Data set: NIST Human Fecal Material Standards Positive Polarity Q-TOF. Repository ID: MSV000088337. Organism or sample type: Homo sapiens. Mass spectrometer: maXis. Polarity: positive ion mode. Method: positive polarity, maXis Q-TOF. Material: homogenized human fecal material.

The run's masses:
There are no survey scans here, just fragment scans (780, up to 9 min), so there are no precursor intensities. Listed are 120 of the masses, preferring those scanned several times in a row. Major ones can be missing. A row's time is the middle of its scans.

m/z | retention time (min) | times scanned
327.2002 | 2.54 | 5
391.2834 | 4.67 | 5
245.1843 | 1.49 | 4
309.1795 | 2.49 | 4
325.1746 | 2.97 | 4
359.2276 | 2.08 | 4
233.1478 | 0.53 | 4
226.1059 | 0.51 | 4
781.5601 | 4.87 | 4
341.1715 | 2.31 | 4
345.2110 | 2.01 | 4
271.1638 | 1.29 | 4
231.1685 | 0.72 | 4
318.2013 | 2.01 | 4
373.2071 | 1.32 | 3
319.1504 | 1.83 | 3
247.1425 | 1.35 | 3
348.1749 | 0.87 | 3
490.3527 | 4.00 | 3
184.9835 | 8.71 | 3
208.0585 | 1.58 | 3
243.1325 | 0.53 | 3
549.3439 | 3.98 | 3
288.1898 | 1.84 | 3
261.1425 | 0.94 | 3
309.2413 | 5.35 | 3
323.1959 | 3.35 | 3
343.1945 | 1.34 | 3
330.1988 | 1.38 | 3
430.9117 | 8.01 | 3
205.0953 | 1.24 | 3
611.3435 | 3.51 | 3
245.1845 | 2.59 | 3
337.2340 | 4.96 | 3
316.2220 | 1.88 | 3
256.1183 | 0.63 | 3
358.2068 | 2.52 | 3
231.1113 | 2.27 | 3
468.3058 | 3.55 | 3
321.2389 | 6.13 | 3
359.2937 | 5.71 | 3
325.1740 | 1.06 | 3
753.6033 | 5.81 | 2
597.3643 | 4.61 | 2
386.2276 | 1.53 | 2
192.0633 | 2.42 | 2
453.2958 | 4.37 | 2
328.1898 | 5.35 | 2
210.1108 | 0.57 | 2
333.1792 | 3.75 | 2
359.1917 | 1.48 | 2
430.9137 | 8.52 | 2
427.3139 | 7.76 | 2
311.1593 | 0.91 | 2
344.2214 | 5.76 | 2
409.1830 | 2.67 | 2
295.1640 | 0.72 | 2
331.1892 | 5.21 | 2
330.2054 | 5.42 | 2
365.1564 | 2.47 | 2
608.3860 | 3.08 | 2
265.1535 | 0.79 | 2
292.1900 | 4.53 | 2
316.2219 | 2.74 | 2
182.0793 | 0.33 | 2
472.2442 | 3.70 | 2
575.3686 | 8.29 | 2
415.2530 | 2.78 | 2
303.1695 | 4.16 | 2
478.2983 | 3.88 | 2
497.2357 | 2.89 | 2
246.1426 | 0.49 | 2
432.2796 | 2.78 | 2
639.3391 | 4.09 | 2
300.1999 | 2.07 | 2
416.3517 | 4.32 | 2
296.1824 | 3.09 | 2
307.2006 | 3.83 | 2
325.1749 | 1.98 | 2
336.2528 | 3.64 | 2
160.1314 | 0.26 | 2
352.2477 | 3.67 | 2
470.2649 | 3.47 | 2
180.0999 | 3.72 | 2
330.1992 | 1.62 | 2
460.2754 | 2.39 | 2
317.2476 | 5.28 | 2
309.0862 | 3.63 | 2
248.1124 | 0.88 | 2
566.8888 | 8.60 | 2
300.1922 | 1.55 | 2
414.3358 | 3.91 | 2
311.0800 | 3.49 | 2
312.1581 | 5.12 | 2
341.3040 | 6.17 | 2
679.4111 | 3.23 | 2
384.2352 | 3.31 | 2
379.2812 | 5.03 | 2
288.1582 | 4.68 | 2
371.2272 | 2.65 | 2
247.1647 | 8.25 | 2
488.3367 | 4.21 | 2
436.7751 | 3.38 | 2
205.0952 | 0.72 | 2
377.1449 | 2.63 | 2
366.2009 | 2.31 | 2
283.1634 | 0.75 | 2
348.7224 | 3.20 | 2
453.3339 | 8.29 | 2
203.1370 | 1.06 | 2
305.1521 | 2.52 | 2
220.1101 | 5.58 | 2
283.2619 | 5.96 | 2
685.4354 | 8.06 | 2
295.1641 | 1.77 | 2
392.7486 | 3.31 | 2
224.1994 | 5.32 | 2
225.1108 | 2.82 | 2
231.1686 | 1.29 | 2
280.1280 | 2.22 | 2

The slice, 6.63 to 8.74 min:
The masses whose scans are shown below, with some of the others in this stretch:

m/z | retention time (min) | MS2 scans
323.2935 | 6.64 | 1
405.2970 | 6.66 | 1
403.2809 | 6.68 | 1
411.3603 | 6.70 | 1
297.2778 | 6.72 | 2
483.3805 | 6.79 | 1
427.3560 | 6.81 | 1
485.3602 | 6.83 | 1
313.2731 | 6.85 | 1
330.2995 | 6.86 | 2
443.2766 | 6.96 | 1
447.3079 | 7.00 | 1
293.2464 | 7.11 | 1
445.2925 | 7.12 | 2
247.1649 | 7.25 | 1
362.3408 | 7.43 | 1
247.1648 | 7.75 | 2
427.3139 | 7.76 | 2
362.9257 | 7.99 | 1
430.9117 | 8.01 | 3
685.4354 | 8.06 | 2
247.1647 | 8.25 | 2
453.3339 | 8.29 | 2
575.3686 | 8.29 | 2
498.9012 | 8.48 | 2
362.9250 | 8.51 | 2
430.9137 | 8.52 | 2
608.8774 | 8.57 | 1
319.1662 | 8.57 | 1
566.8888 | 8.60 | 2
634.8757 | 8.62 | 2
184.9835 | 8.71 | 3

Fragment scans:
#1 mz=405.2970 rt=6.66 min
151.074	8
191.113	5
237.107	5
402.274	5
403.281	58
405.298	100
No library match. Ranked ion formulas (unconfirmed): C25H41O4+, score 0.30.

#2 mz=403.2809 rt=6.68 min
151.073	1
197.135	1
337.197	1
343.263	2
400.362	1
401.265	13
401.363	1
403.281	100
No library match. Ranked ion formulas (unconfirmed): C25H39O4+, score 0.12.

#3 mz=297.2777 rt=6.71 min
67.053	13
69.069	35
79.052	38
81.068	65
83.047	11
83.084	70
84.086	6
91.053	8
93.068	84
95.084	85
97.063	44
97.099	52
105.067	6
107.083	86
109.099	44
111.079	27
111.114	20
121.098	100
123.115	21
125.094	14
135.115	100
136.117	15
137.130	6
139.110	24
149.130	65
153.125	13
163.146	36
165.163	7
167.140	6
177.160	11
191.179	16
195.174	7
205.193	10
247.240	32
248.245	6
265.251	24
Ion formula C19H37O2+; adduct and structure open. Class: Fatty Acyls.
Peak formulas, by exact mass: m/z 265.251 C18H33O+ loss of CH4O; m/z 247.240 C18H31+; m/z 167.140 C11H19O+ loss of C8H18O; m/z 165.163 C12H21+ loss of C7H16O2; m/z 163.146 C12H19+; m/z 153.125 C10H17O+ loss of C9H20O; m/z 149.130 C11H17+; m/z 139.110 C9H15O+ loss of C10H22O; m/z 137.130 C10H17+ loss of C9H20O2; m/z 135.115 C10H15+; m/z 125.094 C8H13O+ loss of C11H24O; m/z 123.115 C9H15+ loss of C10H22O2; m/z 111.079 C7H11O+ loss of C12H26O; m/z 109.099 C8H13+ loss of C11H24O2; m/z 107.083 C8H11+; m/z 97.099 C7H13+; m/z 97.063 C6H9O+; m/z 95.084 C7H11+; m/z 93.068 C7H9+; m/z 91.053 C7H7+; m/z 83.084 C6H11+; m/z 83.047 C5H7O+; m/z 81.068 C6H9+; m/z 79.052 C6H7+; m/z 69.069 C5H9+; m/z 67.053 C5H7+

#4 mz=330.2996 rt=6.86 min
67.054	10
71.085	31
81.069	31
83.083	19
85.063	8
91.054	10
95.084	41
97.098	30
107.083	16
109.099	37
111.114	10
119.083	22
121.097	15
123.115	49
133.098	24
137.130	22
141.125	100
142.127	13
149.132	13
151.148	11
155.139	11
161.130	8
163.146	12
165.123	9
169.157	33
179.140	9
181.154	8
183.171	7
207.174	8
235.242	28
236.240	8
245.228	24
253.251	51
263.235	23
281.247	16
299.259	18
Ion C19H40NO3+, likely [M+NH4]+ of C19H36O3; structure open. Class: Fatty Acyls.
Peak formulas, by exact mass: m/z 263.235 C18H31O+; m/z 253.251 C17H33O+ loss of C2H7NO2; m/z 183.171 C12H23O+ loss of C7H17NO2; m/z 179.140 C12H19O+; m/z 169.157 C11H21O+ loss of C8H19NO2; m/z 163.146 C12H19+; m/z 161.130 C12H17+; m/z 141.125 C9H17O+ loss of C10H23NO2; m/z 137.130 C10H17+; m/z 133.098 C10H13+; m/z 123.115 C9H15+; m/z 109.099 C8H13+; m/z 107.083 C8H11+; m/z 95.084 C7H11+; m/z 91.054 C7H7+; m/z 85.063 C5H9O+; m/z 83.083 C6H11+; m/z 81.069 C6H9+; m/z 71.085 C5H11+; m/z 67.054 C5H7+

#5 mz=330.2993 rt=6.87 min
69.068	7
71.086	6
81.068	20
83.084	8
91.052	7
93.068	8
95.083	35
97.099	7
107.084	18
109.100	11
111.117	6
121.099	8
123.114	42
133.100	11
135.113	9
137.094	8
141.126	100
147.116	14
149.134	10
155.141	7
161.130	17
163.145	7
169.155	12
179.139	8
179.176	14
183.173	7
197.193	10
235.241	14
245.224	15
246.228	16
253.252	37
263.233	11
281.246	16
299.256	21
Ion C19H40NO3+, likely [M+NH4]+ of C19H36O3; structure open. Class: Fatty Acyls.
Peak formulas, by exact mass: m/z 299.256 C18H35O3+ loss of CH5N; m/z 281.246 C18H33O2+; m/z 263.233 C18H31O+; m/z 245.224 C18H29+; m/z 183.173 C12H23O+ loss of C7H17NO2; m/z 179.176 C13H23+; m/z 169.155 C11H21O+ loss of C8H19NO2; m/z 163.145 C12H19+; m/z 161.130 C12H17+; m/z 155.141 C10H19O+ loss of C9H21NO2; m/z 147.116 C11H15+; m/z 141.126 C9H17O+ loss of C10H23NO2; m/z 137.094 C9H13O+; m/z 133.100 C10H13+; m/z 123.114 C9H15+; m/z 109.100 C8H13+; m/z 107.084 C8H11+; m/z 97.099 C7H13+; m/z 93.068 C7H9+; m/z 91.052 C7H7+; m/z 83.084 C6H11+; m/z 69.068 C5H9+

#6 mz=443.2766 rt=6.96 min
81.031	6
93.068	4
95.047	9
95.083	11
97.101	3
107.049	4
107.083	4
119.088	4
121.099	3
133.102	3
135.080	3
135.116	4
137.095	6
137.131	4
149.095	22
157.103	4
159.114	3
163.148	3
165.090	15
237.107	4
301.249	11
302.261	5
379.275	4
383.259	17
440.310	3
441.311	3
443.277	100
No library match. No confident formula. Small ions: 137.131 C10H17+, 137.095 C9H13O+, 135.116 C10H15+, 135.080 C9H11O+, 97.101 C7H13+.

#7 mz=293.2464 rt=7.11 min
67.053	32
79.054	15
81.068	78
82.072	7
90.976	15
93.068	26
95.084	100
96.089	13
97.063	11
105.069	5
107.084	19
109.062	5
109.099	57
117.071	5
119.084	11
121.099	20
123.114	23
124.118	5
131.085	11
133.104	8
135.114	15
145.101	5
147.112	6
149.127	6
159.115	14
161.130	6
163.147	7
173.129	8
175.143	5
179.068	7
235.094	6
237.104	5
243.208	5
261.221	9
Tentatively the lipid FA 18:3 methyl ester (C19H32O2, [M+H]+).
Peak formulas, by exact mass: m/z 243.208 C18H27+; m/z 163.147 C12H19+ loss of C7H14O2; m/z 161.130 C12H17+ loss of C7H16O2; m/z 159.115 C12H15+; m/z 123.114 C9H15+ loss of C10H18O2; m/z 121.099 C9H13+ loss of C10H20O2; m/z 119.084 C9H11+ loss of C10H22O2; m/z 107.084 C8H11+ loss of C11H22O2; m/z 105.069 C8H9+ loss of C11H24O2; m/z 97.063 C6H9O+ loss of C13H24O; m/z 95.084 C7H11+ loss of C12H22O2; m/z 93.068 C7H9+; m/z 81.068 C6H9+; m/z 79.054 C6H7+; m/z 67.053 C5H7+

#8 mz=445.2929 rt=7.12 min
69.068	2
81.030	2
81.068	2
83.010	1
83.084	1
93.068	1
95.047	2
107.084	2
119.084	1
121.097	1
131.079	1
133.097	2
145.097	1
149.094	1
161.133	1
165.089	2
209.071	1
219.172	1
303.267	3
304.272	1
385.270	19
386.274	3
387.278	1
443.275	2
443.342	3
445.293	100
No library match. No confident formula. Mass differences fit C2H4O2 to 385.270. Small ions: 131.079 C5H11N2O2+, 119.084 C9H11+, 107.084 C8H11+, 83.084 C6H11+, 69.068 C5H9+.

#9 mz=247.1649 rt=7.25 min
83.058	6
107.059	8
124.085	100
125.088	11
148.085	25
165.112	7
Best ion formula, uncertain: C12H19N6+.
Peak formulas, by exact mass: m/z 165.112 C8H13N4+ loss of C4H6N2; m/z 148.085 C8H10N3+ loss of C4H9N3; m/z 124.085 C6H10N3+ loss of C6H9N3; m/z 107.059 C6H7N2+ loss of C6H12N4

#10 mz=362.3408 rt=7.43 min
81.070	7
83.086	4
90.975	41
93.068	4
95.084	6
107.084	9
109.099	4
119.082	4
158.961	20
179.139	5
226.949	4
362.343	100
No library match. No confident formula. Small ions: 93.068 C7H9+, 83.086 C6H11+, 81.070 C6H9+.

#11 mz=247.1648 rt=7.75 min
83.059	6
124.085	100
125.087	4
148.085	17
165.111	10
Best ion formula, uncertain: C12H19N6+.
Peak formulas, by exact mass: m/z 165.111 C8H13N4+ loss of C4H6N2; m/z 148.085 C8H10N3+ loss of C4H9N3; m/z 124.085 C6H10N3+ loss of C6H9N3; m/z 83.059 C4H7N2+ loss of C8H12N4

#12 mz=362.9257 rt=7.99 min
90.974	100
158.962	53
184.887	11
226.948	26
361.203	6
Likely salt cluster ion.

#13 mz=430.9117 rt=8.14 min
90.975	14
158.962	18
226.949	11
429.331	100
Likely salt cluster ion. This scan alone may not settle the call.

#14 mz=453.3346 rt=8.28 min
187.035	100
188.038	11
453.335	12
Best ion formula, uncertain: C28H46NaO3+.
Peak formulas, by exact mass: m/z 187.035 C9H8NaO3+
Candidates for C28H46O3 [M+Na]+, with the chance of each: Cc1c(O)cc2c(c1C=O)OC(C)(CCCC(C)CCCC(C)CCCC(C)C)CC2 (0.11); Cc1cc(O)c(C=O)c2c1OC(C)(CCCC(C)CCCC(C)CCCC(C)C)CC2 (0.10); CC(=O)c1c(O)ccc2c1OC(C)(CCCC(C)CCCC(C)CCCC(C)C)CC2 (0.06); CC(=O)c1cc2c(cc1O)OC(C)(CCCC(C)CCCC(C)CCCC(C)C)CC2 (0.04); something else (0.69)

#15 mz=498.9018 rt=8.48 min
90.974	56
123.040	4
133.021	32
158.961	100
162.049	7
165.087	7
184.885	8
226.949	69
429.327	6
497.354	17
Likely salt cluster ion.

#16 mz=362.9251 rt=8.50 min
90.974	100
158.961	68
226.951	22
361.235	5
Likely salt cluster ion.

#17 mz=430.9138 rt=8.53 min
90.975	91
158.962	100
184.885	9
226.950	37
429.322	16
Likely salt cluster ion.

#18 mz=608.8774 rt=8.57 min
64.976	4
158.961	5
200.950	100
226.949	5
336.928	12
Likely inorganic or metal-containing ion.

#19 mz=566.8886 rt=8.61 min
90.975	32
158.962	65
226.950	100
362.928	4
Likely salt cluster ion.

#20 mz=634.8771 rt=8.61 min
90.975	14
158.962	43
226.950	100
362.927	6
Likely salt cluster ion.

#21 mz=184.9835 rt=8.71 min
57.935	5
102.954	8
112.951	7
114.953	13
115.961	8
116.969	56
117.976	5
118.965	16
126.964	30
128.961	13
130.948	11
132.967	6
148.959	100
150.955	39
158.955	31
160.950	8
Likely inorganic or metal-containing ion.

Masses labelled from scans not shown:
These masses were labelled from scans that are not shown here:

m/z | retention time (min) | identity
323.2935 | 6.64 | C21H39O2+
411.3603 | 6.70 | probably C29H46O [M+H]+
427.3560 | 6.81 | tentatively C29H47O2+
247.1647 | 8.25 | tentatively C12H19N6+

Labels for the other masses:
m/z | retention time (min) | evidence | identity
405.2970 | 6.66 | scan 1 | no label
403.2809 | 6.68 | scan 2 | no label
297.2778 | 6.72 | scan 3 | C19H37O2+
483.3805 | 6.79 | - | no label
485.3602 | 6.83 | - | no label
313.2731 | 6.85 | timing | probably [M+H]+ of the molecule that gives 330.2995 (C19H36O3)
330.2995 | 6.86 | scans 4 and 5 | probably C19H36O3 [M+NH4]+
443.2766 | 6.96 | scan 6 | no label
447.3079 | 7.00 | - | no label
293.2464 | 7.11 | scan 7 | tentatively FA 18:3 methyl ester, C19H32O2 [M+H]+
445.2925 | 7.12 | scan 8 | no label
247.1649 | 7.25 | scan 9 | tentatively C12H19N6+
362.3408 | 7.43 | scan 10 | no label
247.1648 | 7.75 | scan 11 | tentatively C12H19N6+
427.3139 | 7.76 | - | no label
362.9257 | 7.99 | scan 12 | probably a salt cluster ion
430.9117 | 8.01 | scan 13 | probably a salt cluster ion
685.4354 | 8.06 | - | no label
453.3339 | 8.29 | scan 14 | tentatively C28H46NaO3+
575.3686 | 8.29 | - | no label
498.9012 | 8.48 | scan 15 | probably a salt cluster ion
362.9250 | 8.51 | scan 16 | probably a salt cluster ion
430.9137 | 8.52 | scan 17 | probably a salt cluster ion
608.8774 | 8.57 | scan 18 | probably an inorganic or metal-containing ion
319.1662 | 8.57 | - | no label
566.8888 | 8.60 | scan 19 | probably a salt cluster ion
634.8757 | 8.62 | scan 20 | probably a salt cluster ion
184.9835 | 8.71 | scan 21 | probably an inorganic or metal-containing ion

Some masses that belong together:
- At 6.86 min, 2 masses probably come from one molecule, C19H36O3: 330.2995 [M+NH4]+ and 313.2731 [M+H]+.